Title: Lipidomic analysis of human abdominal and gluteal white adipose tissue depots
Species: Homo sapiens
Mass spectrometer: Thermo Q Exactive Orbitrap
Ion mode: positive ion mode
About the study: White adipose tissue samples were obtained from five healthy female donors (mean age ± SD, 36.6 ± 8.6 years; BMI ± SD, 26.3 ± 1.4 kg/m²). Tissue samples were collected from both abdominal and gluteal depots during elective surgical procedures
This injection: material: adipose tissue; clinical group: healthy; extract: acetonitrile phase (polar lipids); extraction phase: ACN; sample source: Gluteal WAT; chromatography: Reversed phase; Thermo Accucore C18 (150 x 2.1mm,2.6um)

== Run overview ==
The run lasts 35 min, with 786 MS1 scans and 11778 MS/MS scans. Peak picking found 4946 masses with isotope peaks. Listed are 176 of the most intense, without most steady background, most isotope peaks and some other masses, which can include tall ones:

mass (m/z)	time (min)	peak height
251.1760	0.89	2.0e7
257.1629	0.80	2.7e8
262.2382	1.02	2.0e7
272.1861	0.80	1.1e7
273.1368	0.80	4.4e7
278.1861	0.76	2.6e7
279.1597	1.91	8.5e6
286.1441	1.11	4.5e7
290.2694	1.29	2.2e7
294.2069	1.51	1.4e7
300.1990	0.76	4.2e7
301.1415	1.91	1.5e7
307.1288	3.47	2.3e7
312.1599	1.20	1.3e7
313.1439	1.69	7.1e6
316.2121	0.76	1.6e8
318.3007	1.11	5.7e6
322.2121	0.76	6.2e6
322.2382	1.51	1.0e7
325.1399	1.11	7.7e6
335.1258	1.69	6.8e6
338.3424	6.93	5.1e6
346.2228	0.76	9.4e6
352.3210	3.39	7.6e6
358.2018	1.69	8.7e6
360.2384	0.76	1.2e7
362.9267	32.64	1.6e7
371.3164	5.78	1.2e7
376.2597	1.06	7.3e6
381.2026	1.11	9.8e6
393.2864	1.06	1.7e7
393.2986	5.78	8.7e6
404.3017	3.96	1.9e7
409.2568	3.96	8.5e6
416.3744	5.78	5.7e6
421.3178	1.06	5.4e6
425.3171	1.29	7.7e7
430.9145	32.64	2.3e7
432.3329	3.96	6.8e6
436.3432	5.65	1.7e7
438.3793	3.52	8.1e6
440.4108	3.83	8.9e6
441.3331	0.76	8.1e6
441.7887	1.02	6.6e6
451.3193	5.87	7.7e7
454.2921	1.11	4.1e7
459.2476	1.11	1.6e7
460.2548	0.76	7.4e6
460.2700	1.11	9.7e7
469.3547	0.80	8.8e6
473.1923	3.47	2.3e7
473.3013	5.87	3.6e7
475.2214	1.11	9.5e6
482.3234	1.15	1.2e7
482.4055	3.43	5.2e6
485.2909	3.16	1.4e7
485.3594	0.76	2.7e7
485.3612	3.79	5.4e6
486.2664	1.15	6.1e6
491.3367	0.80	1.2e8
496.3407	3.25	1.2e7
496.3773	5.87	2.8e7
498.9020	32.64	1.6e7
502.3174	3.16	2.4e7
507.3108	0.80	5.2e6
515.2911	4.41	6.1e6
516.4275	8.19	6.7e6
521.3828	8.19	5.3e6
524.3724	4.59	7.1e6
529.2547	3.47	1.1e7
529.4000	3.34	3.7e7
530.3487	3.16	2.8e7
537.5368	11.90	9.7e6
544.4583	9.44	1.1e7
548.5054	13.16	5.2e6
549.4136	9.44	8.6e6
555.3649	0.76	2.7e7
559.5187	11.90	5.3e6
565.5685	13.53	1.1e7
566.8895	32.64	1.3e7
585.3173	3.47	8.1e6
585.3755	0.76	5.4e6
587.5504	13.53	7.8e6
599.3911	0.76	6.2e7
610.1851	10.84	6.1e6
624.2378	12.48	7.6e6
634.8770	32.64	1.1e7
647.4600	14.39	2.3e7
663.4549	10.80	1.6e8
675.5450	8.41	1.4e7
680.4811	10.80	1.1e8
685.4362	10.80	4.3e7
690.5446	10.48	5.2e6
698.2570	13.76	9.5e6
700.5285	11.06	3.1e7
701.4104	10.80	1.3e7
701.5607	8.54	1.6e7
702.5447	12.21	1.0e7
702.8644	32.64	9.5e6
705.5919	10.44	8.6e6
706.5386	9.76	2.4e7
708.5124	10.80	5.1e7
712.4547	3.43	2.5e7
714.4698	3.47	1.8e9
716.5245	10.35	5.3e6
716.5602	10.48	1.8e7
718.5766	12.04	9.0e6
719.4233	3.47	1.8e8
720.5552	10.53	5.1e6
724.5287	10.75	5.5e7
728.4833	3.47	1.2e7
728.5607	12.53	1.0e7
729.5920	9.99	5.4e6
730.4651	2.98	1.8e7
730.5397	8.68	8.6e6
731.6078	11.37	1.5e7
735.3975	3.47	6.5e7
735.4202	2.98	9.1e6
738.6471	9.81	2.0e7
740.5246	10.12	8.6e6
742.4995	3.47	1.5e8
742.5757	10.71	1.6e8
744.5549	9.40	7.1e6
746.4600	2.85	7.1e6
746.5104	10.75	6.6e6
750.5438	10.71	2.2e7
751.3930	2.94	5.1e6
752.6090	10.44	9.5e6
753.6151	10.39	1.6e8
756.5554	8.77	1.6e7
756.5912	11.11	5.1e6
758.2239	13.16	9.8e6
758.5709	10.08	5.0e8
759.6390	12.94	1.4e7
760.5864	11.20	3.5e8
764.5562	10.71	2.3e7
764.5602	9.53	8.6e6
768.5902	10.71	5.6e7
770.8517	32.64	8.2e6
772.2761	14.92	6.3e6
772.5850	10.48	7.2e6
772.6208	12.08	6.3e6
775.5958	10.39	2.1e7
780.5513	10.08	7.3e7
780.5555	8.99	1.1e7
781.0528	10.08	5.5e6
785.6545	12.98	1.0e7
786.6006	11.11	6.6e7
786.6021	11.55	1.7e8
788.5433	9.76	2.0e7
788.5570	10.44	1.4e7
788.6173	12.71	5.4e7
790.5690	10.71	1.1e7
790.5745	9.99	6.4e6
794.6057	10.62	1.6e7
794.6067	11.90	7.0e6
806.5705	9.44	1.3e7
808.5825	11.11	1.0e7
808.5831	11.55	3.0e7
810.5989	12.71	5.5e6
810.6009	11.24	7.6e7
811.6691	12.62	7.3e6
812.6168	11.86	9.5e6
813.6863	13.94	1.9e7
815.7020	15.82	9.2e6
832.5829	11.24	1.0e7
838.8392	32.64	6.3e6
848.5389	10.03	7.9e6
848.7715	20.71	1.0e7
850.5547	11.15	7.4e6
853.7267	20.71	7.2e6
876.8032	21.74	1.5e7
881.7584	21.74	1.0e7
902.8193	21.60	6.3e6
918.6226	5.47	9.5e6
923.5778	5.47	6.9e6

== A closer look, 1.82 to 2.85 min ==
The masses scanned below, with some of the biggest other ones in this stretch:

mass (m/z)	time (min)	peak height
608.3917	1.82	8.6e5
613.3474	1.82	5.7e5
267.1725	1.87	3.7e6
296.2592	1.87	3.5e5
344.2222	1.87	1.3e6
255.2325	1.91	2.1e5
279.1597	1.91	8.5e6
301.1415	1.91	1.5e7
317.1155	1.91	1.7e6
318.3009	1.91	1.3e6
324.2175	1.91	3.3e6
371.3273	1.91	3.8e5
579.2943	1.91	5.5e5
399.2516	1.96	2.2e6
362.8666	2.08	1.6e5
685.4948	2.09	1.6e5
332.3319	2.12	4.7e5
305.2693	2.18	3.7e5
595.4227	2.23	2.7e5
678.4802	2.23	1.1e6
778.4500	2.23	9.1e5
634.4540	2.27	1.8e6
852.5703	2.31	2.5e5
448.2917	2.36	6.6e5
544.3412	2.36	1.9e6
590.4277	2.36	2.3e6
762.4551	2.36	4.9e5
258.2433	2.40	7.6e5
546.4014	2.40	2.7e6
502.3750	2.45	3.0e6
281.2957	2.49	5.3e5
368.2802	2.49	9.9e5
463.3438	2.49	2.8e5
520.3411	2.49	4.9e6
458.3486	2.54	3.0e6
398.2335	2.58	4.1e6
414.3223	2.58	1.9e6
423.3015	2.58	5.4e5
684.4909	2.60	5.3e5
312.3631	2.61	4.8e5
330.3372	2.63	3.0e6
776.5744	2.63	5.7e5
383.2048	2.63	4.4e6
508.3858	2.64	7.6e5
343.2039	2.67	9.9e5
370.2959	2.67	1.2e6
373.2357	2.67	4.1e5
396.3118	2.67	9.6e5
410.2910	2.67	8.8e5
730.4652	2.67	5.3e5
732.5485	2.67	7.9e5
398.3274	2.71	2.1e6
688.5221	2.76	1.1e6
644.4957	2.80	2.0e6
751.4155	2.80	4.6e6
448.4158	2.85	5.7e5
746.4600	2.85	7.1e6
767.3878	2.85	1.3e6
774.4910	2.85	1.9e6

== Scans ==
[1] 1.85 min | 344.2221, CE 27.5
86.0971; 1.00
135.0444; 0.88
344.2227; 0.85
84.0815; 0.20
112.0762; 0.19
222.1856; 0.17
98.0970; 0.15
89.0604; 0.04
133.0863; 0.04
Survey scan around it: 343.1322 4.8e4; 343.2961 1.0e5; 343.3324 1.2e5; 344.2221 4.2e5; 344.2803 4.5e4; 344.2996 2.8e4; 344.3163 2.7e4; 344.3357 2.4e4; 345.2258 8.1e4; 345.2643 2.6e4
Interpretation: [M+H]+ of Piperolein B (C21H29NO3); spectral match. O=C(CCCCCCC=Cc1ccc2c(c1)OCO2)N1CCCCC1.
Peak formulas, by exact mass:
  m/z 84.0815 C5H10N+ tetrahydropyridinium (piperidine type)
  m/z 86.0971 C5H12N+ (piece *N1CCCCC1)
  m/z 98.0970 C6H12N+
  m/z 112.0762 C6H10NO+ (piece *C(=O)N1CCCCC1)
  m/z 135.0444 C8H7O2+
  m/z 222.1856 C14H24NO+ (piece *C=CCCCCCCC(=O)N1CCCCC1)
  m/z 344.2227 C21H30NO3+ precursor

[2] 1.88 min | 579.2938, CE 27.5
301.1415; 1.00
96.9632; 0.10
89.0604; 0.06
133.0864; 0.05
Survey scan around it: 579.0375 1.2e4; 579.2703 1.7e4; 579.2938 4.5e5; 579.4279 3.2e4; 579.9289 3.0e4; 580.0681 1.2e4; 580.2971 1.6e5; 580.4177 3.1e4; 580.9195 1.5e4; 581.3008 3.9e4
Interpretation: Ion formula C32H44NaO8+; adduct and structure open. Confidence 0.91.
Peak formulas, by exact mass:
  m/z 301.1415 C16H22NaO4+

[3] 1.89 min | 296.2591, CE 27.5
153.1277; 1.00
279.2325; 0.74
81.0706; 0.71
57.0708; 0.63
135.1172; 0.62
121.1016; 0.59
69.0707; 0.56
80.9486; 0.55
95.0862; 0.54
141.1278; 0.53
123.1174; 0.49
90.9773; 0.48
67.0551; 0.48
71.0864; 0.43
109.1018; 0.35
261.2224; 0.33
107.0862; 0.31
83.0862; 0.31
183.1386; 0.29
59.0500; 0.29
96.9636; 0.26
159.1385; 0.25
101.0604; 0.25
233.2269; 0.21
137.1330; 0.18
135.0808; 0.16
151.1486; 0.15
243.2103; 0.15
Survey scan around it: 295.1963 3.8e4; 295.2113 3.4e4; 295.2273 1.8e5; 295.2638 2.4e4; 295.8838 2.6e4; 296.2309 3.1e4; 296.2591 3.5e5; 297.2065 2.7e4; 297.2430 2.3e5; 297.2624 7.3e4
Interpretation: Ion formula C18H34NO2+; adduct and structure open. Confidence 0.99.
Peak formulas, by exact mass:
  m/z 57.0708 C4H9+
  m/z 59.0500 C3H7O+
  m/z 67.0551 C5H7+
  m/z 69.0707 C5H9+
  m/z 71.0864 C5H11+
  m/z 81.0706 C6H9+
  m/z 83.0862 C6H11+
  m/z 95.0862 C7H11+
  m/z 101.0604 C5H9O2+
  m/z 107.0862 C8H11+
  m/z 109.1018 C8H13+
  m/z 121.1016 C9H13+
  m/z 123.1174 C9H15+
  m/z 135.0808 C9H11O+
  m/z 135.1172 C10H15+
  m/z 137.1330 C10H17+
  m/z 141.1278 C9H17O+
  m/z 151.1486 C11H19+
  m/z 153.1277 C10H17O+
  m/z 159.1385 C9H19O2+
  m/z 183.1386 C11H19O2+
  m/z 233.2269 C17H29+
  m/z 261.2224 C18H29O+
  m/z 279.2325 C18H31O2+

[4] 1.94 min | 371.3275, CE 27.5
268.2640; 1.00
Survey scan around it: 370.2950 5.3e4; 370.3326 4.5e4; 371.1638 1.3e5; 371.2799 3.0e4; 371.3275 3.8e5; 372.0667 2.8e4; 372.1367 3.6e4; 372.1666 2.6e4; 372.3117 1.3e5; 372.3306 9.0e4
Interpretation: Ion formula C21H43N2O3+; adduct and structure open. Confidence 1.00.
Peak formulas, by exact mass:
  m/z 268.2640 C17H34NO+

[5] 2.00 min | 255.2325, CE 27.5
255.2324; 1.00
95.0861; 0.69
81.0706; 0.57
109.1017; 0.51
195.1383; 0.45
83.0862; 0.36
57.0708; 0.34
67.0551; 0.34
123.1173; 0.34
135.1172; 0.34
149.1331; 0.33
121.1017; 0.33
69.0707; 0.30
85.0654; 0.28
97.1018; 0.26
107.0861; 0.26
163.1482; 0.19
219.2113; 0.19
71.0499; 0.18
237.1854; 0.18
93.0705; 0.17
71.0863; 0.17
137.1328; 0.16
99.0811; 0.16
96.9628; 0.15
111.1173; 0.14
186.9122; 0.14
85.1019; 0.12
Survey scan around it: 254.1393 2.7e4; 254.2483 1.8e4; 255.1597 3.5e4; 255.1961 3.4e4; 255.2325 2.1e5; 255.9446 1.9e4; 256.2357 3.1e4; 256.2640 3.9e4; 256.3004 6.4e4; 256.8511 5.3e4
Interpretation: Ion formula C16H31O2+; adduct and structure open. Confidence 1.00. Likely class: Fatty Acyls.
Peak formulas, by exact mass:
  m/z 57.0708 C4H9+
  m/z 67.0551 C5H7+
  m/z 69.0707 C5H9+
  m/z 71.0499 C4H7O+
  m/z 71.0863 C5H11+
  m/z 81.0706 C6H9+
  m/z 83.0862 C6H11+
  m/z 85.0654 C5H9O+
  m/z 85.1019 C6H13+
  m/z 93.0705 C7H9+
  m/z 95.0861 C7H11+
  m/z 97.1018 C7H13+
  m/z 99.0811 C6H11O+
  m/z 107.0861 C8H11+
  m/z 109.1017 C8H13+
  m/z 111.1173 C8H15+
  m/z 121.1017 C9H13+
  m/z 123.1173 C9H15+
  m/z 135.1172 C10H15+
  m/z 137.1328 C10H17+
  m/z 219.2113 C16H27+
  m/z 255.2324 C16H31O2+ precursor

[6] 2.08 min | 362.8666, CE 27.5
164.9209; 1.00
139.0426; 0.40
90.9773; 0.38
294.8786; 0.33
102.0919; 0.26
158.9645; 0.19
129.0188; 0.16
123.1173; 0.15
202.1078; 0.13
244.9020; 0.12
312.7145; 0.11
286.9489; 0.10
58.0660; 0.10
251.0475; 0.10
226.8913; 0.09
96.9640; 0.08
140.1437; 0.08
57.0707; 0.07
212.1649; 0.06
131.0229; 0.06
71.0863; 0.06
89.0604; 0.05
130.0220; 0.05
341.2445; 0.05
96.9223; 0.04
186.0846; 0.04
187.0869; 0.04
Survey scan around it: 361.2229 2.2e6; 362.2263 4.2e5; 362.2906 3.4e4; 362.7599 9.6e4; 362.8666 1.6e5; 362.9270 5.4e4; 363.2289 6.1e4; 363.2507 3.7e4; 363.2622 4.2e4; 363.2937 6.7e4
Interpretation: By mass alone: 140.1437 C9H18N+, 129.0188 C5H5O4+, 123.1173 C9H15+, 102.0919 C5H12NO+, 89.0604 C4H9O2+. No formula scored well. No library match. The spectrum may be mixed.

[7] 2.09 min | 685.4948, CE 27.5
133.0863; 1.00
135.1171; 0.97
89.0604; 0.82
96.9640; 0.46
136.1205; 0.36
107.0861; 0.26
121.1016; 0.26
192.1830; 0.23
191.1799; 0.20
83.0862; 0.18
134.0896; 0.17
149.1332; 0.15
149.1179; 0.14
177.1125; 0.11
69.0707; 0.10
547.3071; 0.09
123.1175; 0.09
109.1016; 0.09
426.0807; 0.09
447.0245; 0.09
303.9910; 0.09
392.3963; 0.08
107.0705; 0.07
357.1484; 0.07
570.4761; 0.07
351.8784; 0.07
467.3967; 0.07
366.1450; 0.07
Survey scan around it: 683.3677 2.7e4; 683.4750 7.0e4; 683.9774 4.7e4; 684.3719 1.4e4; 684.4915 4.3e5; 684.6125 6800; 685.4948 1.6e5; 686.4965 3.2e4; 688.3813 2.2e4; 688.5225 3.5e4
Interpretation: Ion formula probably C34H70NO12+. The selected precursor is its M+1 isotope peak. Confidence 0.69.

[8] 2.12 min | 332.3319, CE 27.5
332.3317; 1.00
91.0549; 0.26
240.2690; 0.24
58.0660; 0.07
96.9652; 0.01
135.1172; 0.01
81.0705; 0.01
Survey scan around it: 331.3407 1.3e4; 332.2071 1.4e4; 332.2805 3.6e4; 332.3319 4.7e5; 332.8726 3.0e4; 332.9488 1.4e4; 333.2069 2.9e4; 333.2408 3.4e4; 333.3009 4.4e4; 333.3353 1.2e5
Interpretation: Ion formula C23H42N+; adduct and structure open. Confidence 1.00. Likely class: Benzene and substituted derivatives.
Peak formulas, by exact mass:
  m/z 58.0660 C3H8N+
  m/z 81.0705 C6H9+
  m/z 91.0549 C7H7+
  m/z 135.1172 C10H15+
  m/z 240.2690 C16H34N+
  m/z 332.3317 C23H42N+ precursor

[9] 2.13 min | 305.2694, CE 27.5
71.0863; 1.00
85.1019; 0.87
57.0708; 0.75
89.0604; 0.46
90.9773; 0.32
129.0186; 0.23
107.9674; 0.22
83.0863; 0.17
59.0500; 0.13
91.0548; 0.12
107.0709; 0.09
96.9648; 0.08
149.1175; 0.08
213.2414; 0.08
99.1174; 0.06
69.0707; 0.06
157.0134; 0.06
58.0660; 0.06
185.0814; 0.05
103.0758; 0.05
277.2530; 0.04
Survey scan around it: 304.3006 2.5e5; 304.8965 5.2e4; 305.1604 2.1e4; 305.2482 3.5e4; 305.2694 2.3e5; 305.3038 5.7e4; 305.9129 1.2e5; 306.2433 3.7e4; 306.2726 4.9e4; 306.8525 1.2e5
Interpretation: Likely formula C17H36O4 ([M+H]+, ion C17H37O4+). Confidence 0.94. Likely class: Organooxygen compounds.
Peak formulas, by exact mass:
  m/z 57.0708 C4H9+
  m/z 59.0500 C3H7O+
  m/z 69.0707 C5H9+
  m/z 71.0863 C5H11+
  m/z 83.0863 C6H11+
  m/z 85.1019 C6H13+
  m/z 91.0548 C7H7+
  m/z 99.1174 C7H15+
  m/z 103.0758 C5H11O2+
  m/z 107.0709 C4H11O3+
  m/z 149.1175 C7H17O3+

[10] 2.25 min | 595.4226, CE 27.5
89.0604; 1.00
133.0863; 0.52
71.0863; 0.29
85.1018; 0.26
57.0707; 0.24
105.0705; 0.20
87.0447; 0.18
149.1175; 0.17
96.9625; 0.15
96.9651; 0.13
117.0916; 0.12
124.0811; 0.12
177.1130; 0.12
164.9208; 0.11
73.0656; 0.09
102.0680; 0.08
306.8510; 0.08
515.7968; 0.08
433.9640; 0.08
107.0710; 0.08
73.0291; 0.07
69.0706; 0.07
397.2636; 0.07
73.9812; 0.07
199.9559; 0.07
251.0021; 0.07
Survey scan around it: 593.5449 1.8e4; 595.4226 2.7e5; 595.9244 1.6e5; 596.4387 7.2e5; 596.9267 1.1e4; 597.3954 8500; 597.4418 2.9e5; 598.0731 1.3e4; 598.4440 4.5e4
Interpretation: By mass alone: 149.1175 C7H17O3+, 133.0863 C6H13O3+, 117.0916 C6H13O2+, 107.0710 C4H11O3+, 105.0705 C8H9+, 89.0604 C4H9O2+, 87.0447 C4H7O2+, 85.1018 C6H13+, 73.0291 C3H5O2+, 71.0863 C5H11+. Candidate ion formulas, none certain: C34H59O8+, score 0.43. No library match.

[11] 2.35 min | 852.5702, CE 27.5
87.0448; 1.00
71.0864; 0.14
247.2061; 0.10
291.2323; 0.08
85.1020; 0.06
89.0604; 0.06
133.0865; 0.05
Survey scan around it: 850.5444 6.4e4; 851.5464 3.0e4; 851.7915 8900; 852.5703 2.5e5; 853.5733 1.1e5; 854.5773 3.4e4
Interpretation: Likely formula C43H78O15 ([M+NH4]+, ion C43H82NO15+). Confidence 0.96.
Possible structures for C43H78O15 [M+NH4]+ (probability):
  CCCCCCCCCc1ccc(OCCOCCOCCOCCOCCOCCOCCOCCOCCOCCOCCOCCOCCOC(C)=O)cc1 (in silico), p=19%
  CCCCCCCCCc1ccc(OCCOCCOCCOCCOCCOCCOCCOCCOCCOCCOCCOCCOCCC(=O)OC)cc1, p=3%
  not listed, p=78%
Peak formulas, by exact mass:
  m/z 71.0864 C5H11+
  m/z 85.1020 C6H13+
  m/z 87.0448 C4H7O2+
  m/z 89.0604 C4H9O2+
  m/z 133.0865 C6H13O3+
  m/z 247.2061 C17H27O+
  m/z 291.2323 C19H31O2+

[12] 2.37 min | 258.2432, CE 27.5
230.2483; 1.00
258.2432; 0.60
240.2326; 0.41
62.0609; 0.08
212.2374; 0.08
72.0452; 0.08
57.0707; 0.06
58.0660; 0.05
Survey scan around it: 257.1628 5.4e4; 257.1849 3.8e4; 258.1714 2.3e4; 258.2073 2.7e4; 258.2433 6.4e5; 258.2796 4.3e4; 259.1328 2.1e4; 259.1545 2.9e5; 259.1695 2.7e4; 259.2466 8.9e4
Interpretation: Likely formula C15H31NO2 ([M+H]+, ion C15H32NO2+). Confidence 0.93. Likely class: Carboxylic acids and derivatives.
Possible structures for C15H31NO2 [M+H]+ (probability):
  CCCCCCCCCCCCN(C=O)CCO (in silico), p=20%
  not listed, p=80%
Peak formulas, by exact mass:
  m/z 57.0707 C4H9+
  m/z 58.0660 C3H8N+
  m/z 62.0609 C2H8NO+
  m/z 72.0452 C3H6NO+
  m/z 212.2374 C14H30N+
  m/z 230.2483 C14H32NO+
  m/z 240.2326 C15H30NO+
  m/z 258.2432 C15H32NO2+ precursor

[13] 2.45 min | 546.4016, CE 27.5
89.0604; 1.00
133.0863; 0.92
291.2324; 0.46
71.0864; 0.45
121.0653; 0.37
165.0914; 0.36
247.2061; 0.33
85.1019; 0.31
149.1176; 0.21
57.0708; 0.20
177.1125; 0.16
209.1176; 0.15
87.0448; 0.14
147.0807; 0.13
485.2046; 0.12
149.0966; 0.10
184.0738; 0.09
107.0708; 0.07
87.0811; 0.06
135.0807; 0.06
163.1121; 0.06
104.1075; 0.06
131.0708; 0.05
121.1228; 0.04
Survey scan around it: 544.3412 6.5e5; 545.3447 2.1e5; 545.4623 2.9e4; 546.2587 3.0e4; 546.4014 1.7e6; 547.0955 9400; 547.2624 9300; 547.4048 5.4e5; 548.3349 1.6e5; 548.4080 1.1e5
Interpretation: Likely formula C29H52O8 ([M+NH4]+, ion C29H56NO8+). Confidence 0.97. Likely class: Phenol ethers.
Possible structures for C29H52O8 [M+NH4]+ (probability):
  CCCCCCCCCc1ccc(OCCOCCOCCOCCOCCOCCOCCO)cc1, p=49%
  CCCCCCC(C)(C)c1ccc(OCCOCCOCCOCCOCCOCCOCCO)cc1, p=6%
  CCC(C)CCC(CC)c1ccc(OCCOCCOCCOCCOCCOCCOCCO)cc1, p=5%
  CC(C)CCCCCCc1ccc(OCCOCCOCCOCCOCCOCCOCCO)cc1, p=3%
  not listed, p=37%
Peak formulas, by exact mass:
  m/z 57.0708 C4H9+
  m/z 71.0864 C5H11+
  m/z 85.1019 C6H13+
  m/z 87.0448 C4H7O2+
  m/z 87.0811 C5H11O+
  m/z 107.0708 C4H11O3+
  m/z 121.0653 C8H9O+
  m/z 131.0708 C6H11O3+
  m/z 135.0807 C9H11O+
  m/z 147.0807 C10H11O+
  m/z 149.0966 C10H13O+
  m/z 149.1176 C7H17O3+
  m/z 163.1121 C11H15O+
  m/z 165.0914 C10H13O2+
  m/z 209.1176 C12H17O3+
  m/z 247.2061 C17H27O+
  m/z 291.2324 C19H31O2+

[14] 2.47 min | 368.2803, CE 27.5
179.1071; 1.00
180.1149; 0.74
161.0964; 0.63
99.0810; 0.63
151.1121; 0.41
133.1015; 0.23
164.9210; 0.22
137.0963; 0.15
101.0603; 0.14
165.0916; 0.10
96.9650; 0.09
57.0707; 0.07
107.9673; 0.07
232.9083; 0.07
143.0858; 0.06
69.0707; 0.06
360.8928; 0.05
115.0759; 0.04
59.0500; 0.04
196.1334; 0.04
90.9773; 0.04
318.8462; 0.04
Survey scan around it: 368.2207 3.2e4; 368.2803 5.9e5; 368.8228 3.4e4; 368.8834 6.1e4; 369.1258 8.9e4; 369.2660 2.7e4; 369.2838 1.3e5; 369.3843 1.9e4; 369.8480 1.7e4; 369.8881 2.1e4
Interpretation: Ion formula probably C21H38NO4+. Confidence 0.78.
Peak formulas, by exact mass:
  m/z 57.0707 C4H9+
  m/z 59.0500 C3H7O+
  m/z 69.0707 C5H9+
  m/z 99.0810 C6H11O+
  m/z 101.0603 C5H9O2+
  m/z 115.0759 C6H11O2+
  m/z 133.1015 C10H13+
  m/z 137.0963 C9H13O+
  m/z 143.0858 C11H11+
  m/z 151.1121 C10H15O+
  m/z 161.0964 C11H13O+
  m/z 165.0916 C10H13O2+
  m/z 179.1071 C11H15O2+
  m/z 180.1149 C11H16O2+•
  m/z 196.1334 C11H18NO2+

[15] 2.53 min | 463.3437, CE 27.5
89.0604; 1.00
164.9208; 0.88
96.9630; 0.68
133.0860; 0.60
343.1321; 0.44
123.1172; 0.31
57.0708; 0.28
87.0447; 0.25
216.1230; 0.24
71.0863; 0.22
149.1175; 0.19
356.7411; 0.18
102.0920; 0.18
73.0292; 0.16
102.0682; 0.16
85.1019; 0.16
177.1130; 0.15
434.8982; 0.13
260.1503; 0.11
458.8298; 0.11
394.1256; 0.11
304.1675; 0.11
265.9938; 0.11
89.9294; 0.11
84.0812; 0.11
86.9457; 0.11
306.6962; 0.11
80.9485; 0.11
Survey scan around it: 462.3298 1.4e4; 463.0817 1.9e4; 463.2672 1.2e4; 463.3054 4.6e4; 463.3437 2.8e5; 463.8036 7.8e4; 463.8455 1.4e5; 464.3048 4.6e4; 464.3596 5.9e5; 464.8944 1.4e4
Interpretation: By mass alone: 149.1175 C7H17O3+, 133.0860 C6H13O3+, 123.1172 C9H15+, 102.0920 C5H12NO+, 89.0604 C4H9O2+, 87.0447 C4H7O2+, 85.1019 C6H13+, 84.0812 C5H10N+. No formula scored well. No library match.

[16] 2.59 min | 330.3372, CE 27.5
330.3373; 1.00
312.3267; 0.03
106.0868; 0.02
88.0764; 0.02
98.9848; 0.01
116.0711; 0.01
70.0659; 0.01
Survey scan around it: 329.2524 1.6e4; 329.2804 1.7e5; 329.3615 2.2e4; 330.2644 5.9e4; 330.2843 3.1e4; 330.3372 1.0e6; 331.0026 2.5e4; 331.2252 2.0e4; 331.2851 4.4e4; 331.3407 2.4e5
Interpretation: Ion formula C20H44NO2+; adduct and structure open. Confidence 1.00.
Peak formulas, by exact mass:
  m/z 312.3267 C20H42NO+
  m/z 330.3373 C20H44NO2+ precursor

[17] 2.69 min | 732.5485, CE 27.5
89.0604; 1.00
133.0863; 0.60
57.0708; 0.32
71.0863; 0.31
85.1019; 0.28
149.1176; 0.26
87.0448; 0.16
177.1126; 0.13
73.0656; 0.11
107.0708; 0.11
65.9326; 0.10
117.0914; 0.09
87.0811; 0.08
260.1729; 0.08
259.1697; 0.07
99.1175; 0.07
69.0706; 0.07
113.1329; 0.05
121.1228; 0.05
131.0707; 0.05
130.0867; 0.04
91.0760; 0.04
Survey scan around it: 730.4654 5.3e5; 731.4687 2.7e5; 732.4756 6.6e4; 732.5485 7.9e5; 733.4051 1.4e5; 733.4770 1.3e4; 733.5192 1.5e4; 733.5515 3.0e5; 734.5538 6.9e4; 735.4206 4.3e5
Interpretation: Tentatively CCCCCCCCCCCCOCCOCCOCCOCCOCCOCCOCCOCCOCCOCCOCCOCCO or a related isomer (C36H74O13, [M+NH4]+). Confidence 0.52. Likely class: Organooxygen compounds.
Peak formulas, by exact mass:
  m/z 57.0708 C4H9+
  m/z 69.0706 C5H9+
  m/z 71.0863 C5H11+
  m/z 73.0656 C4H9O+
  m/z 85.1019 C6H13+
  m/z 87.0448 C4H7O2+
  m/z 87.0811 C5H11O+
  m/z 89.0604 C4H9O2+
  m/z 91.0760 C4H11O2+
  m/z 99.1175 C7H15+
  m/z 107.0708 C4H11O3+
  m/z 113.1329 C8H17+
  m/z 117.0914 C6H13O2+
  m/z 131.0707 C6H11O3+
  m/z 133.0863 C6H13O3+
  m/z 149.1176 C7H17O3+
  m/z 177.1126 C8H17O4+
  m/z 259.1697 C17H23O2+

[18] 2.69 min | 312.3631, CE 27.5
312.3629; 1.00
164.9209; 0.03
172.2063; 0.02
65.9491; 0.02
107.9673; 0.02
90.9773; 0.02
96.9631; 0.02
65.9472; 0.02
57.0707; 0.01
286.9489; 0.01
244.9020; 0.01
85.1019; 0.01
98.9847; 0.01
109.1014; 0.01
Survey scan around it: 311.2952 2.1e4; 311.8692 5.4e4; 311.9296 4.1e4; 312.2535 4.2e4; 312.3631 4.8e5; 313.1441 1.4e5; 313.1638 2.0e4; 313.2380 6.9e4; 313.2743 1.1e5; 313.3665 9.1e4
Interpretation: By mass alone: 172.2063 C11H26N+, 109.1014 C8H13+, 85.1019 C6H13+. No formula scored well. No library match.

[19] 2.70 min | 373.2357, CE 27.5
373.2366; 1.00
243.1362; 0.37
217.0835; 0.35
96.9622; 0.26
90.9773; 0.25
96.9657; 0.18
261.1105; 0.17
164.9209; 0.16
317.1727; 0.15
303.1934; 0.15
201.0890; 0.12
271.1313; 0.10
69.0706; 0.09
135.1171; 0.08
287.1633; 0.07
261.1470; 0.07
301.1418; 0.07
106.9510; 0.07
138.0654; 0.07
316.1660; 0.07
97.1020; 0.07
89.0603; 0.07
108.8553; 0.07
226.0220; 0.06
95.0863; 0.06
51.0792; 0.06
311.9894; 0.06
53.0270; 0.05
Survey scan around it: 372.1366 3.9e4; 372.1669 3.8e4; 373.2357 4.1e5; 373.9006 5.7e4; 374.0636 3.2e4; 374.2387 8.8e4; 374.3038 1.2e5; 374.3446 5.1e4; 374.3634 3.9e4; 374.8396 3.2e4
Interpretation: Ion formula probably C21H34NaO4+. A better scan would help confirm this. Confidence 0.69.
Peak formulas, by exact mass:
  m/z 69.0706 C5H9+
  m/z 95.0863 C7H11+
  m/z 97.1020 C7H13+
  m/z 135.1171 C10H15+
  m/z 201.0890 C11H14NaO2+
  m/z 217.0835 C11H14NaO3+
  m/z 243.1362 C14H20NaO2+
  m/z 261.1105 C13H18NaO4+
  m/z 261.1470 C14H22NaO3+
  m/z 271.1313 C15H20NaO3+
  m/z 287.1633 C16H24NaO3+
  m/z 301.1418 C16H22NaO4+
  m/z 303.1934 C17H28NaO3+
  m/z 316.1660 C17H25NaO4+•
  m/z 317.1727 C17H26NaO4+
  m/z 373.2366 C21H34NaO4+ precursor

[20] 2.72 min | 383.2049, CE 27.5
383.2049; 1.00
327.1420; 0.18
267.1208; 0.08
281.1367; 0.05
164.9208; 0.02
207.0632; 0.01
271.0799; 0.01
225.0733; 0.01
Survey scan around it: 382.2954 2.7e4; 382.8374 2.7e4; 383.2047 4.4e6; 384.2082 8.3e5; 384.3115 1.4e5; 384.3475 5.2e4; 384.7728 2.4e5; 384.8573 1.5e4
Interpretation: [M+Na]+ of C18H32O7, probably Tributyl citrate, CCCCOC(=O)CC(O)(CC(=O)OCCCC)C(=O)OCCCC. Confidence 0.88.
Possible structures for C18H32O7 [M+Na]+ (probability):
  Tributyl citrate, CCCCOC(=O)CC(O)(CC(=O)OCCCC)C(=O)OCCCC, p=88%
  tris(2-methylpropyl) 2-hydroxypropane-1,2,3-tricarboxylate, CC(C)COC(=O)CC(O)(CC(=O)OCC(C)C)C(=O)OCC(C)C, p=6%
  not listed, p=6%
Peak formulas, by exact mass:
  m/z 207.0632 C9H12NaO4+
  m/z 225.0733 C9H14NaO5+
  m/z 267.1208 C12H20NaO5+
  m/z 271.0799 C10H16NaO7+
  m/z 281.1367 C13H22NaO5+
  m/z 327.1420 C14H24NaO7+
  m/z 383.2049 C18H32NaO7+ precursor

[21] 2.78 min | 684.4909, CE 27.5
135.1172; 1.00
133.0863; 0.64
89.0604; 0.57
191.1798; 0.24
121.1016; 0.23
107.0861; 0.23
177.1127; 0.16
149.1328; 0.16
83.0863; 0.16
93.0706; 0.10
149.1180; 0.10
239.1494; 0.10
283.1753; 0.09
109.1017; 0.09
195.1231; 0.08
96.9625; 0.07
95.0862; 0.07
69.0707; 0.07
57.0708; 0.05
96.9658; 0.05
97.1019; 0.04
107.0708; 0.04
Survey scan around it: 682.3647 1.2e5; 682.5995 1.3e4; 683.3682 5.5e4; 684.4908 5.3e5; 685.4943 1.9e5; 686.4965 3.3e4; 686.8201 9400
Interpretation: Likely formula C34H66O12 ([M+NH4]+, ion C34H70NO12+). Confidence 0.70.
Possible structures for C34H66O12 [M+NH4]+ (probability):
  CC(C)CC(C)(C#CC(C)(CC(C)C)OCCOCCOCCOCCOCCO)OCCOCCOCCOCCOCCO, p=35%
  not listed, p=65%
Peak formulas, by exact mass:
  m/z 57.0708 C4H9+
  m/z 69.0707 C5H9+
  m/z 83.0863 C6H11+
  m/z 89.0604 C4H9O2+
  m/z 93.0706 C7H9+
  m/z 95.0862 C7H11+
  m/z 97.1019 C7H13+
  m/z 107.0708 C4H11O3+
  m/z 107.0861 C8H11+
  m/z 109.1017 C8H13+
  m/z 121.1016 C9H13+
  m/z 133.0863 C6H13O3+
  m/z 135.1172 C10H15+
  m/z 149.1180 C7H17O3+
  m/z 149.1328 C11H17+
  m/z 177.1127 C8H17O4+
  m/z 191.1798 C14H23+
  m/z 195.1231 C8H19O5+
  m/z 239.1494 C10H23O6+
  m/z 283.1753 C12H27O7+

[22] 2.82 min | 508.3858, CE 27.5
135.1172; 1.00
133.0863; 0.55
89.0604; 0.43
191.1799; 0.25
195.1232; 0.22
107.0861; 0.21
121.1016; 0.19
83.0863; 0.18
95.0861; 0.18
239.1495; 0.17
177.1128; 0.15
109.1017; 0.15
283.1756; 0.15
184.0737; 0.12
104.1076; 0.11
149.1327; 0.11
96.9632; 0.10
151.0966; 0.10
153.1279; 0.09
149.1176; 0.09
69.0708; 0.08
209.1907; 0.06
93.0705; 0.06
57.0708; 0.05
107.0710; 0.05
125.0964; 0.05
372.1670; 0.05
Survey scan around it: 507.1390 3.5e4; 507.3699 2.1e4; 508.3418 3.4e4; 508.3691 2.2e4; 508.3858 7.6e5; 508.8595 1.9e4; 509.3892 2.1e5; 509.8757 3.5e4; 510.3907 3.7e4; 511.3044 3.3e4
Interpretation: Likely formula C26H50O8 ([M+NH4]+, ion C26H54NO8+). Confidence 0.77.
Peak formulas, by exact mass:
  m/z 57.0708 C4H9+
  m/z 69.0708 C5H9+
  m/z 83.0863 C6H11+
  m/z 89.0604 C4H9O2+
  m/z 93.0705 C7H9+
  m/z 95.0861 C7H11+
  m/z 107.0710 C4H11O3+
  m/z 107.0861 C8H11+
  m/z 109.1017 C8H13+
  m/z 121.1016 C9H13+
  m/z 125.0964 C8H13O+
  m/z 133.0863 C6H13O3+
  m/z 135.1172 C10H15+
  m/z 149.1176 C7H17O3+
  m/z 149.1327 C11H17+
  m/z 151.0966 C6H15O4+
  m/z 153.1279 C10H17O+
  m/z 177.1128 C8H17O4+
  m/z 191.1799 C14H23+
  m/z 195.1232 C8H19O5+
  m/z 209.1907 C14H25O+
  m/z 239.1495 C10H23O6+
  m/z 283.1756 C12H27O7+

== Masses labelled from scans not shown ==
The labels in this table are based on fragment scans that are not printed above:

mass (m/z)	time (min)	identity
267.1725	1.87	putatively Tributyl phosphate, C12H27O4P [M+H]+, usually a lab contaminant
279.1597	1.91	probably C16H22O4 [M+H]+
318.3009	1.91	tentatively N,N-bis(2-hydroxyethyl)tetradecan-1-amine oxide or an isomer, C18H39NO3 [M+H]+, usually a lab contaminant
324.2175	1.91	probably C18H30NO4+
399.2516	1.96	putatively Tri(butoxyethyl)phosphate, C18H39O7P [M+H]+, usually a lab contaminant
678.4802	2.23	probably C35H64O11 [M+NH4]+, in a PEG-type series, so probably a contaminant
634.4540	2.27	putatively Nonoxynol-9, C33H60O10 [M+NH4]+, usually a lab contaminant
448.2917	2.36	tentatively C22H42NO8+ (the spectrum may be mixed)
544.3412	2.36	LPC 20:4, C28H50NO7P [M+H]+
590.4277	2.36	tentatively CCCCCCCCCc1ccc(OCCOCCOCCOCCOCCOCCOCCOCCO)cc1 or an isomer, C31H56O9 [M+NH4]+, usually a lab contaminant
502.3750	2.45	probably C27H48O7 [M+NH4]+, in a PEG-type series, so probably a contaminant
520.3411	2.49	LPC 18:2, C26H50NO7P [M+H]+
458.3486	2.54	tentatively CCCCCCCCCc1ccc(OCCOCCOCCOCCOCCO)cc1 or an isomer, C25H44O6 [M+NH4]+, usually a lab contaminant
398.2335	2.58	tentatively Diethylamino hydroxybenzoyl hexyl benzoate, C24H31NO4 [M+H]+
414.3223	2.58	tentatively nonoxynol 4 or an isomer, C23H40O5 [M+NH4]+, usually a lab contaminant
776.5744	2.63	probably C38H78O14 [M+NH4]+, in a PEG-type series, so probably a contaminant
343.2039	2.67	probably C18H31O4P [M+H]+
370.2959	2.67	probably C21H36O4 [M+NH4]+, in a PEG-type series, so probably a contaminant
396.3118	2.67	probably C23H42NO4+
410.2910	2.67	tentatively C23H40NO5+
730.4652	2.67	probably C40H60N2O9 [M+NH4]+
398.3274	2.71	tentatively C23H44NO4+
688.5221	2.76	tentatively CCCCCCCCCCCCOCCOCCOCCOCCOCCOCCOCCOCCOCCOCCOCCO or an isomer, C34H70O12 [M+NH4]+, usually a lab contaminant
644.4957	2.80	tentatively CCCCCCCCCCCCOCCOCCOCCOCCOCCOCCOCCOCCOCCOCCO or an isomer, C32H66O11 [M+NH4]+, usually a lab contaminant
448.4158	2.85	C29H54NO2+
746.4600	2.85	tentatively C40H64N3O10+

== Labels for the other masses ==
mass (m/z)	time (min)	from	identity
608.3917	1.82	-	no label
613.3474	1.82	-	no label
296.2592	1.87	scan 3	C18H34NO2+
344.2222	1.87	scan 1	putatively Piperolein B, C21H29NO3 [M+H]+
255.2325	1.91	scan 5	C16H31O2+
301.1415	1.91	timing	probably [M+Na]+ of the molecule that gives 279.1597 (C16H22O4)
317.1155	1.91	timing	probably [M+K]+ of the molecule that gives 279.1597 (C16H22O4)
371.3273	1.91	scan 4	C21H43N2O3+
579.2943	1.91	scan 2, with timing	probably [2M+Na]+ of the molecule that gives 279.1597 (C16H22O4)
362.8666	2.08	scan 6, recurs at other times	no label (perhaps background, or a peak's tail)
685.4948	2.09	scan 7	perhaps an isotope peak of C34H70NO12+
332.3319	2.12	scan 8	C23H42N+
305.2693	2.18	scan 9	probably C17H36O4 [M+H]+
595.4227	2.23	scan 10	no label
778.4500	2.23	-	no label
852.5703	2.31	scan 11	probably C43H78O15 [M+NH4]+
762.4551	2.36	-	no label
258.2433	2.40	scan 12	probably C15H31NO2 [M+H]+
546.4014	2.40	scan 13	probably C29H52O8 [M+NH4]+, in a PEG-type series, so probably a contaminant
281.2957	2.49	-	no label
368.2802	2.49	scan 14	tentatively C21H38NO4+
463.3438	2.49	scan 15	no label
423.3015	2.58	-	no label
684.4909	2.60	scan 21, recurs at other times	probably C34H66O12 [M+NH4]+ (perhaps background, or a peak's tail)
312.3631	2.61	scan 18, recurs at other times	no label (perhaps background, or a peak's tail)
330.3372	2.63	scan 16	C20H44NO2+
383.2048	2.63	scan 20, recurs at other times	likely Tributyl citrate, C18H32O7 [M+Na]+, usually a lab contaminant (perhaps background, or a peak's tail)
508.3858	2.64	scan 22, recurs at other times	probably C26H50O8 [M+NH4]+ (perhaps background, or a peak's tail)
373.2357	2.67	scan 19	tentatively C21H34NaO4+
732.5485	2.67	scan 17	tentatively CCCCCCCCCCCCOCCOCCOCCOCCOCCOCCOCCOCCOCCOCCOCCOCCO or an isomer, C36H74O13 [M+NH4]+, usually a lab contaminant
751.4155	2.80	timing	probably [M+Na]+ of the molecule that gives 746.4600 (tentatively C40H60N2O10)
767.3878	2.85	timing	probably [M+K]+ of the molecule that gives 746.4600 (tentatively C40H60N2O10)
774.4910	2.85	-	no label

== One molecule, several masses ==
- At 1.91 min, 4 masses probably come from one molecule, C16H22O4: 279.1597 [M+H]+, 301.1415 [M+Na]+, 317.1155 [M+K]+ and 579.2943 [2M+Na]+.
- At 2.85 min, 3 masses probably come from one molecule, C40H60N2O10: 746.4600 [M+NH4]+, 751.4155 [M+Na]+ and 767.3878 [M+K]+.